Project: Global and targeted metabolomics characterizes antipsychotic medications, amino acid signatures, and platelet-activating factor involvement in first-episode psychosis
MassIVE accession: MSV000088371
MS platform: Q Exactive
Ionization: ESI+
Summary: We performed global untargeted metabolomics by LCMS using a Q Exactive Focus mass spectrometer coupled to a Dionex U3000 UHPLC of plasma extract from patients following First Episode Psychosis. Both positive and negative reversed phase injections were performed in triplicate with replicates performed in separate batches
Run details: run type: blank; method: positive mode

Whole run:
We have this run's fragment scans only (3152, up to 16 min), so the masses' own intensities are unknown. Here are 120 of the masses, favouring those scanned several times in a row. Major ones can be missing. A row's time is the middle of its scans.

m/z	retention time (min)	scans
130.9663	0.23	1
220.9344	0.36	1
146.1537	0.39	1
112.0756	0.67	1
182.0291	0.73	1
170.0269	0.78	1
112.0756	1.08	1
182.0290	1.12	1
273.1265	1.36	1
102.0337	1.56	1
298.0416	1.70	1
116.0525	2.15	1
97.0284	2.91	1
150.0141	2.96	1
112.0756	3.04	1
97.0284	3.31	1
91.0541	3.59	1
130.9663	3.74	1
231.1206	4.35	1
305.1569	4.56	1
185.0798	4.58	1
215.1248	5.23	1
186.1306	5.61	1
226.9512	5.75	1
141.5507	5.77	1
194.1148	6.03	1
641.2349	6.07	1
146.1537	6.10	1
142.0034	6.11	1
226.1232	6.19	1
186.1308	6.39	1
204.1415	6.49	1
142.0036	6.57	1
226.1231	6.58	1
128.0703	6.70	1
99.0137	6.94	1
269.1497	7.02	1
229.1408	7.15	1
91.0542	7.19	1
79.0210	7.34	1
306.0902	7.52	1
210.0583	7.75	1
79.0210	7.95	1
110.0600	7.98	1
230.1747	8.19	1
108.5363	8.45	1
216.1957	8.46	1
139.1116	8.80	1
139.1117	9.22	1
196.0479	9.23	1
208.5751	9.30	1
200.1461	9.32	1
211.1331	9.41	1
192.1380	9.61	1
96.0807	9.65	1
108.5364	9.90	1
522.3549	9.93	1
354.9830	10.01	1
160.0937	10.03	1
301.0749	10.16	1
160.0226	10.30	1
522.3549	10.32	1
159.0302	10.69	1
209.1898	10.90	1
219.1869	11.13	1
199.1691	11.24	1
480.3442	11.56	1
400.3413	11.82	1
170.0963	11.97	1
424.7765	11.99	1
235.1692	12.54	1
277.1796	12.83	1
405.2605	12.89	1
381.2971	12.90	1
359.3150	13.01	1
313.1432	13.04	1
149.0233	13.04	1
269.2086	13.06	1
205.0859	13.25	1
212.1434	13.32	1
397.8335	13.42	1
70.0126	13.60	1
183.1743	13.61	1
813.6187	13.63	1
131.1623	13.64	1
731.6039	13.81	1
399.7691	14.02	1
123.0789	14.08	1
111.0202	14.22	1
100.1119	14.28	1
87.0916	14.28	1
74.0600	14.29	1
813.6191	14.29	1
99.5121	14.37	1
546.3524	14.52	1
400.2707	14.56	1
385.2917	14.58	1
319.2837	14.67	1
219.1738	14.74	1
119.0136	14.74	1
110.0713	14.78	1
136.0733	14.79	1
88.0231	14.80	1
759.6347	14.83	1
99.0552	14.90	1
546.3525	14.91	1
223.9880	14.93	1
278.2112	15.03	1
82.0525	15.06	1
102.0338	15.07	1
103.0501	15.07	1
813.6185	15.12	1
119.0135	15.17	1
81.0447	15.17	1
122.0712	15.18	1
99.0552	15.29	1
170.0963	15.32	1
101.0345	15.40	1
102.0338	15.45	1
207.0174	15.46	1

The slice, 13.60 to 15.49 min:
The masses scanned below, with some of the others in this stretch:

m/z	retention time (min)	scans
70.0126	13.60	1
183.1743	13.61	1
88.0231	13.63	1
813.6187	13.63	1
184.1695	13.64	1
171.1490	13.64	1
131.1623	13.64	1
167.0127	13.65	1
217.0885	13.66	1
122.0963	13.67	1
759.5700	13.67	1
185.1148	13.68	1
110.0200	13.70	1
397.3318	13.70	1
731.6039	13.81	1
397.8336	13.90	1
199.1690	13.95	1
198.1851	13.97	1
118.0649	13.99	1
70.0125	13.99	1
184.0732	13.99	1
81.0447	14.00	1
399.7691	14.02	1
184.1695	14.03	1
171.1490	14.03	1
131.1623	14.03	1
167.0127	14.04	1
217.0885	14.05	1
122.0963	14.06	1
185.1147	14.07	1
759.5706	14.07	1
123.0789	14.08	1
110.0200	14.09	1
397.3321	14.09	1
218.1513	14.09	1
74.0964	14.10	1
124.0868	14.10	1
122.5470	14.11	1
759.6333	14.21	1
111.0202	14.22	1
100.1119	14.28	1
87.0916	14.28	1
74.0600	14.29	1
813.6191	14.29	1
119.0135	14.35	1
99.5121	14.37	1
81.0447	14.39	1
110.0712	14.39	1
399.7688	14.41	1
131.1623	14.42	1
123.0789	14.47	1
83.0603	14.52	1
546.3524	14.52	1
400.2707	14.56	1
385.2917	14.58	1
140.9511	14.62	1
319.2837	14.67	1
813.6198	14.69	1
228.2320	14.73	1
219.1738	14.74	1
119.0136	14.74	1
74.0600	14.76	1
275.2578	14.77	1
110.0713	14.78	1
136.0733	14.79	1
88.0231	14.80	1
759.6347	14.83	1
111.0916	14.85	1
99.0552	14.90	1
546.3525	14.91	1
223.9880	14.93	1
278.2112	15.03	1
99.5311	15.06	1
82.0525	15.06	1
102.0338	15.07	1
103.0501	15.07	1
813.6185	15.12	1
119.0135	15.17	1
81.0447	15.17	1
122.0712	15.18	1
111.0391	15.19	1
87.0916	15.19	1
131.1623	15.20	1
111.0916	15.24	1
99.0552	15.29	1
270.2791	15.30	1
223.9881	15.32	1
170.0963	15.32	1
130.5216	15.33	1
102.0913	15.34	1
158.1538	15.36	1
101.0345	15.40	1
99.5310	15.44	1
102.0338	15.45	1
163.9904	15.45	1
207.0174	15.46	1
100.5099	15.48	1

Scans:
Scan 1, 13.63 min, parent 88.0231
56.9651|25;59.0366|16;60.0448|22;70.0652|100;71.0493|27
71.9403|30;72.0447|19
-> No annotation.

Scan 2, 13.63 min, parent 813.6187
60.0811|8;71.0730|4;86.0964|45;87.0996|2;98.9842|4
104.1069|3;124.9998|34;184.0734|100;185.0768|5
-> Small ions: 86.0964 C5H12N+, 60.0811 C3H10N+.

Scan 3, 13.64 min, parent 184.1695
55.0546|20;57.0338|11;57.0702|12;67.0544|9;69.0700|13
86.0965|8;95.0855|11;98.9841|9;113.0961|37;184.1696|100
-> Likely formula C11H21NO ([M+H]+, ion C11H22NO+).
Peak formulas, by exact mass: 184.1696 = precursor; 113.0961 = C7H13O+ (loss of C4H9N); 95.0855 = C7H11+ (loss of C4H11NO); 86.0965 = C5H12N+ (loss of C6H10O); 69.0700 = C5H9+; 67.0544 = C5H7+; 57.0702 = C4H9+; 57.0338 = C3H5O+; 55.0546 = C4H7+

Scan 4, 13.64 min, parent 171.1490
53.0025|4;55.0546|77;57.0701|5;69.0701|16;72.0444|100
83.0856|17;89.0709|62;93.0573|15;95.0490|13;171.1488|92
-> Tentatively 3-Cyclohexyl-1,1-dimethylurea, CN(C)C(=O)NC1CCCCC1 or a related isomer (C9H18N2O, [M+H]+).
Peak formulas, by exact mass: 171.1488 = precursor; 93.0573 = C6H7N+•; 89.0709 = C3H9N2O+ (loss of C6H10); 83.0856 = C6H11+ (loss of C3H8N2O); 72.0444 = C3H6NO+ (loss of C6H13N); 69.0701 = C5H9+; 57.0701 = C4H9+; 55.0546 = C4H7+; 53.0025 = C3HO+
Candidates for C9H18N2O [M+H]+, with the chance of each: 3-Cyclohexyl-1,1-dimethylurea, CN(C)C(=O)NC1CCCCC1 37%; not listed 63%

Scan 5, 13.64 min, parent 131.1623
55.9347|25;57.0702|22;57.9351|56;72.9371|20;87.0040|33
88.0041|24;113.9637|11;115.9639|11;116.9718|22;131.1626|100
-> Reads as inorganic or metal-containing ion.

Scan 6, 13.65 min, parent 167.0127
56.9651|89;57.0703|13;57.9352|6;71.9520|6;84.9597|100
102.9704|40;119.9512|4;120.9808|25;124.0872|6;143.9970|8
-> Reads as inorganic or metal-containing ion.

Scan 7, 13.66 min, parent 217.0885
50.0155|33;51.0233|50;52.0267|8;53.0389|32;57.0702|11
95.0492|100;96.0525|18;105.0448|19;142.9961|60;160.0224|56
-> Small ions: 57.0702 C4H9+, 53.0389 C4H5+, 51.0233 C4H3+.

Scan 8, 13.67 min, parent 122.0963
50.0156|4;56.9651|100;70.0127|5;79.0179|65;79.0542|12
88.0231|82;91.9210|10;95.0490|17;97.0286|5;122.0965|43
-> Ion formula C8H12N+; adduct and structure open. A better scan would help confirm this. Some main peaks are unassigned, so the spectrum may be mixed.

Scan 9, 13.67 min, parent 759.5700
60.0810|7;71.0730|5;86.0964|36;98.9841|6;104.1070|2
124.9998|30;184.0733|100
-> Likely the lipid PC 34:2 (C42H80NO8P, [M+H]+). What was isolated is the M+1 isotope of that ion.

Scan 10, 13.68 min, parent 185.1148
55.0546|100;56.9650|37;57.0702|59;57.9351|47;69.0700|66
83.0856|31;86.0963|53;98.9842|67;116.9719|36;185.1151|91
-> Small ions: 57.0702 C4H9+.

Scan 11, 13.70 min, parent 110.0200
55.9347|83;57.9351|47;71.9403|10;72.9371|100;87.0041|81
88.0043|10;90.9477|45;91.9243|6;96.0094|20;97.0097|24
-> Reads as inorganic or metal-containing ion.

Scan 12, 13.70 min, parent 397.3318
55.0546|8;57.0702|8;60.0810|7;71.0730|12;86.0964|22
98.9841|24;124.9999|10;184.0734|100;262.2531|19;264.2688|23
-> Small ions: 86.0964 C5H12N+, 60.0810 C3H10N+, 57.0702 C4H9+, 55.0546 C4H7+.

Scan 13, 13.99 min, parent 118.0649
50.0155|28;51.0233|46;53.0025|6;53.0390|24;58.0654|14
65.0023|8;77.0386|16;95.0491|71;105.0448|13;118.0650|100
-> Ion formula C8H8N+; adduct and structure open.
Peak formulas, by exact mass: 118.0650 = precursor; 77.0386 = C6H5+ (loss of C2H3N); 53.0390 = C4H5+ (loss of C4H3N); 51.0233 = C4H3+ (loss of C4H5N); 50.0155 = C4H2+•

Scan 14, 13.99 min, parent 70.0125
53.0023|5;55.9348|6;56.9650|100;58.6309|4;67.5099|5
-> Reads as inorganic or metal-containing ion.

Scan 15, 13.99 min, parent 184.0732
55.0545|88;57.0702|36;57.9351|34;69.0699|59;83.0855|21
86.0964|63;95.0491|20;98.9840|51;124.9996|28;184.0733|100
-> Tentative composition C5H15NO4P+.
Peak formulas, by exact mass: 184.0733 = precursor; 124.9996 = C2H6O4P+ (loss of C3H9N); 98.9840 = H4O4P+ (loss of C5H11N); 86.0964 = C5H12N+ (loss of H3PO4); 69.0699 = C5H9+; 57.0702 = C4H9+; 55.0545 = C4H7+

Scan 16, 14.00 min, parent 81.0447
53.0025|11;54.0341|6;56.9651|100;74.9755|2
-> Tentative composition C4H5N2+. Some main peaks are unassigned, so the spectrum may be mixed.

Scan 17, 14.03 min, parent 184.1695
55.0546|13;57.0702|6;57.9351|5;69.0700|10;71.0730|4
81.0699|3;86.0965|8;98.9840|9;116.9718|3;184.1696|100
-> Tentative composition C11H22NO+.
Peak formulas, by exact mass: 184.1696 = precursor; 86.0965 = C5H12N+ (loss of C6H10O); 81.0699 = C6H9+; 69.0700 = C5H9+; 57.0702 = C4H9+; 55.0546 = C4H7+

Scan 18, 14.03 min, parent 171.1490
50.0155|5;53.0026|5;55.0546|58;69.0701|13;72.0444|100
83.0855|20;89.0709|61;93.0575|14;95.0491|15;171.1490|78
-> Tentatively 3-Cyclohexyl-1,1-dimethylurea, CN(C)C(=O)NC1CCCCC1 or a related isomer (C9H18N2O, [M+H]+).
Peak formulas, by exact mass: 171.1490 = precursor; 93.0575 = C6H7N+•; 89.0709 = C3H9N2O+ (loss of C6H10); 83.0855 = C6H11+ (loss of C3H8N2O); 72.0444 = C3H6NO+ (loss of C6H13N); 69.0701 = C5H9+; 55.0546 = C4H7+; 53.0026 = C3HO+
Candidates for C9H18N2O [M+H]+, with the chance of each: 3-Cyclohexyl-1,1-dimethylurea, CN(C)C(=O)NC1CCCCC1 38%; not listed 62%

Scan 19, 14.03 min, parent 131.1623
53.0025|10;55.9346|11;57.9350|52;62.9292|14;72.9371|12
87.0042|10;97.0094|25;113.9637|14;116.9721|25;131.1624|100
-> Reads as inorganic or metal-containing ion.

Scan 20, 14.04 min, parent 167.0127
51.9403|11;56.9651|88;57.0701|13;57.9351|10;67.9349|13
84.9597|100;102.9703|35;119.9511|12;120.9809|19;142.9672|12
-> Reads as inorganic or metal-containing ion.

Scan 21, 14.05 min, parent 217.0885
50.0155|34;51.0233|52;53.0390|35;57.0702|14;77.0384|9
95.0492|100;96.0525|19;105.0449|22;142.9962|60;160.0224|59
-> Small ions: 57.0702 C4H9+, 53.0390 C4H5+, 51.0233 C4H3+.

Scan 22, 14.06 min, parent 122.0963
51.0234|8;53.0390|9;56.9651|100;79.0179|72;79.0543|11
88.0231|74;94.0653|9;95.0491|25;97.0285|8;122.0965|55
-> Ion formula C8H12N+; adduct and structure open. A better scan would help confirm this. Some main peaks are unassigned, so the spectrum may be mixed.

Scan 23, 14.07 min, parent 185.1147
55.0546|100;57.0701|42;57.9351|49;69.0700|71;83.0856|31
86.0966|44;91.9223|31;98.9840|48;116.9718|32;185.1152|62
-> Small ions: 57.0701 C4H9+.

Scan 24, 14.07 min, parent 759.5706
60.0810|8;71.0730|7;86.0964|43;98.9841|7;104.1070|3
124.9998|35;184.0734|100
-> Likely the lipid PC 34:2 (C42H80NO8P, [M+H]+). What was isolated is the M+1 isotope of that ion.

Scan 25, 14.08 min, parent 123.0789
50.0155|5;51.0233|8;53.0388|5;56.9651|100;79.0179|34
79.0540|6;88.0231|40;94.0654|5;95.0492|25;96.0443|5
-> Small ions: 79.0540 C6H7+, 79.0179 C5H3O+, 51.0233 C4H3+.

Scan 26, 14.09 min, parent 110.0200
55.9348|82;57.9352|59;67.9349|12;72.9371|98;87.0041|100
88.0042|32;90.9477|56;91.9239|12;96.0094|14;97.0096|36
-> Reads as inorganic or metal-containing ion.

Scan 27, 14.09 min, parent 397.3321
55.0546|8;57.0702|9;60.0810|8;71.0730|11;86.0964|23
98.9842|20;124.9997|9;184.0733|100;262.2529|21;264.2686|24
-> Small ions: 86.0964 C5H12N+, 60.0810 C3H10N+, 57.0702 C4H9+, 55.0546 C4H7+.

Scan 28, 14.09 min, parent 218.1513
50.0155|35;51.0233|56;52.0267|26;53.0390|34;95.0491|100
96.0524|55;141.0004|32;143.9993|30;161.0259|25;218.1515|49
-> Small ions: 53.0390 C4H5+, 51.0233 C4H3+.

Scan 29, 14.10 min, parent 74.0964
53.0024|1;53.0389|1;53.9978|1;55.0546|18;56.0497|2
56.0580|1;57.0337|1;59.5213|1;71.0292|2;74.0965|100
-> Tentative composition C4H12N+.

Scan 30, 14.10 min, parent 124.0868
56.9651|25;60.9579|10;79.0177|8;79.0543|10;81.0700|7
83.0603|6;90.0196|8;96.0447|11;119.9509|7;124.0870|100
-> Tentative composition C6H10N3+. A better scan would help confirm this.

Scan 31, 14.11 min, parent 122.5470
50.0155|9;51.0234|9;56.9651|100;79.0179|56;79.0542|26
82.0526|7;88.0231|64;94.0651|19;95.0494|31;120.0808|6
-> Unknown.

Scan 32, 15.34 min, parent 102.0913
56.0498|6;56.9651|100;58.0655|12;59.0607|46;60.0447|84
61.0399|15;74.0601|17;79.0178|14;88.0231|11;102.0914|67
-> Ion formula C5H12NO+; adduct and structure open.

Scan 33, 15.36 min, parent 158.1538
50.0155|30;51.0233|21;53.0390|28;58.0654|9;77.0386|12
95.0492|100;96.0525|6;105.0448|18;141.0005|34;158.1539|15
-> Tentative composition C9H20NO+. This spectrum alone may not be enough to confirm it. Some main peaks are unassigned, so the spectrum may be mixed.

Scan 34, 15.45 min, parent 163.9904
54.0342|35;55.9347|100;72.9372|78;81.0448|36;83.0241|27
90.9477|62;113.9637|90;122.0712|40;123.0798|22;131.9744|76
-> Reads as inorganic or metal-containing ion.

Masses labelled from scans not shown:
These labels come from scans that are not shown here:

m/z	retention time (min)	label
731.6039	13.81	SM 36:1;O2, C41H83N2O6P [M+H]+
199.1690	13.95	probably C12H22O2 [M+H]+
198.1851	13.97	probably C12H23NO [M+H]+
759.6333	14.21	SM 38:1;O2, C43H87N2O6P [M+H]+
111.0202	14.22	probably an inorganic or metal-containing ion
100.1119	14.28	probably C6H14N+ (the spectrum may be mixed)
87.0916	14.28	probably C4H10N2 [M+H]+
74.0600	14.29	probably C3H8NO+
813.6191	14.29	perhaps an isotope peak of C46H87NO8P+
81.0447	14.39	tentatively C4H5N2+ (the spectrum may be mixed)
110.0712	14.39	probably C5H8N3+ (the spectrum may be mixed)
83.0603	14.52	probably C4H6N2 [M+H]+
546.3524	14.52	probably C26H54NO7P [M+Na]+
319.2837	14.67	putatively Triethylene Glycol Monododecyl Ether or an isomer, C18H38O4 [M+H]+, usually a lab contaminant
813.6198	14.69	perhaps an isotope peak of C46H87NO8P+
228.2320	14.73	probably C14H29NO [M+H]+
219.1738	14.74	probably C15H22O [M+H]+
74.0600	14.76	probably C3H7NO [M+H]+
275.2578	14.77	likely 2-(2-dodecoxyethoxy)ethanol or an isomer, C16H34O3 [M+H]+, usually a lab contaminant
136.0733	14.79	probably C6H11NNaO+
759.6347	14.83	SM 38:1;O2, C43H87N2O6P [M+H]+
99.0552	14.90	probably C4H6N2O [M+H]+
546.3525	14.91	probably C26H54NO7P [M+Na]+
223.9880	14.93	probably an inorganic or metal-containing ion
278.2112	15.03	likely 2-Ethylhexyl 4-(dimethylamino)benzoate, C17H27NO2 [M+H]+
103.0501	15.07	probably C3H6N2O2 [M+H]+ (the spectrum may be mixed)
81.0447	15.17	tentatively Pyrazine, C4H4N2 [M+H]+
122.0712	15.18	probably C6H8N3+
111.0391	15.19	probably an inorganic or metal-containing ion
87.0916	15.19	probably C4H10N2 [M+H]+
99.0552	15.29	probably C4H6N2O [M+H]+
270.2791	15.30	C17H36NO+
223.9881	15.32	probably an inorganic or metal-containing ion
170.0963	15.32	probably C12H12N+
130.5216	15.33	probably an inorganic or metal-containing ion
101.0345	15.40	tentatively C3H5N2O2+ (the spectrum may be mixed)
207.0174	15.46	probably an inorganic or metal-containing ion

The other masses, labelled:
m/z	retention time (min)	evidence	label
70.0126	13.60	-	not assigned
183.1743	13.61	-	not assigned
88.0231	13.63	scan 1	not assigned
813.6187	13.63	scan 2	not assigned
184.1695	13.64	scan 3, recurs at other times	probably C11H21NO [M+H]+ (perhaps background, or a peak's tail)
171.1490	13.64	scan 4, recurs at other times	tentatively 3-Cyclohexyl-1,1-dimethylurea or an isomer, C9H18N2O [M+H]+ (perhaps background, or a peak's tail)
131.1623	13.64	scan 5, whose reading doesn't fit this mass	not assigned
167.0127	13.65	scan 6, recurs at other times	probably an inorganic or metal-containing ion (perhaps background, or a peak's tail)
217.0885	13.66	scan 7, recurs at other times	not assigned (perhaps background, or a peak's tail)
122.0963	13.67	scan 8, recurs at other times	probably C8H12N+ (the spectrum may be mixed) (perhaps background, or a peak's tail)
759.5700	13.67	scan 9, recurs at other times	perhaps an isotope peak of C42H81NO8P+ (perhaps background, or a peak's tail)
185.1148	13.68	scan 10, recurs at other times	not assigned (perhaps background, or a peak's tail)
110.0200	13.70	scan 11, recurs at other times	probably an inorganic or metal-containing ion (perhaps background, or a peak's tail)
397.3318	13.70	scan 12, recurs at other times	not assigned (perhaps background, or a peak's tail)
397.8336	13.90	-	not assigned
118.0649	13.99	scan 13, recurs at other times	C8H8N+ (perhaps background, or a peak's tail)
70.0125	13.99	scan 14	probably an inorganic or metal-containing ion
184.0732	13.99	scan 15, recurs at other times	tentatively C5H15NO4P+ (perhaps background, or a peak's tail)
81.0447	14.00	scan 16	tentatively C4H5N2+ (the spectrum may be mixed)
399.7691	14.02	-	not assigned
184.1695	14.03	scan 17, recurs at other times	tentatively C11H22NO+ (perhaps background, or a peak's tail)
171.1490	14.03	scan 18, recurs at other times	tentatively 3-Cyclohexyl-1,1-dimethylurea or an isomer, C9H18N2O [M+H]+ (perhaps background, or a peak's tail)
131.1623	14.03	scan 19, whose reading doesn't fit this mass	not assigned
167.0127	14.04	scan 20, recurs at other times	probably an inorganic or metal-containing ion (perhaps background, or a peak's tail)
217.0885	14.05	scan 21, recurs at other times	not assigned (perhaps background, or a peak's tail)
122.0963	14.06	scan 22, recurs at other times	probably C8H12N+ (the spectrum may be mixed) (perhaps background, or a peak's tail)
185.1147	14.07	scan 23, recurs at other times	not assigned (perhaps background, or a peak's tail)
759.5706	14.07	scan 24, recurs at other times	perhaps an isotope peak of C42H81NO8P+ (perhaps background, or a peak's tail)
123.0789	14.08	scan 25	not assigned
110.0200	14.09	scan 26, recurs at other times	probably an inorganic or metal-containing ion (perhaps background, or a peak's tail)
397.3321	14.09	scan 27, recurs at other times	not assigned (perhaps background, or a peak's tail)
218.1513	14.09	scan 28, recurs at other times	not assigned (perhaps background, or a peak's tail)
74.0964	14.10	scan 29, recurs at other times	tentatively C4H12N+ (perhaps background, or a peak's tail)
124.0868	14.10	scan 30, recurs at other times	tentatively C6H10N3+ (perhaps background, or a peak's tail)
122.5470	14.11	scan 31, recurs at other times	not assigned (perhaps background, or a peak's tail)
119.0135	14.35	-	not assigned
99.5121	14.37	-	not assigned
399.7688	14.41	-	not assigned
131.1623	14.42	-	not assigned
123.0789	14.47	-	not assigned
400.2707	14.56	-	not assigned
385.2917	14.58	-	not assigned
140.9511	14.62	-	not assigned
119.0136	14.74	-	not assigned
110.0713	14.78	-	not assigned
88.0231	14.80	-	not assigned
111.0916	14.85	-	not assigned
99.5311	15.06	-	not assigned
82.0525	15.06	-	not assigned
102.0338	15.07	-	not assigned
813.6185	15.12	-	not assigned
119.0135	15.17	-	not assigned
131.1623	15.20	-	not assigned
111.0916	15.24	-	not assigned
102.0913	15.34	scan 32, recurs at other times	probably C5H12NO+ (perhaps background, or a peak's tail)
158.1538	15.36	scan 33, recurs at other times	tentatively C9H20NO+ (the spectrum may be mixed) (perhaps background, or a peak's tail)
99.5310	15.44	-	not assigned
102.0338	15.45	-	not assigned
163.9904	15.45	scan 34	probably an inorganic or metal-containing ion
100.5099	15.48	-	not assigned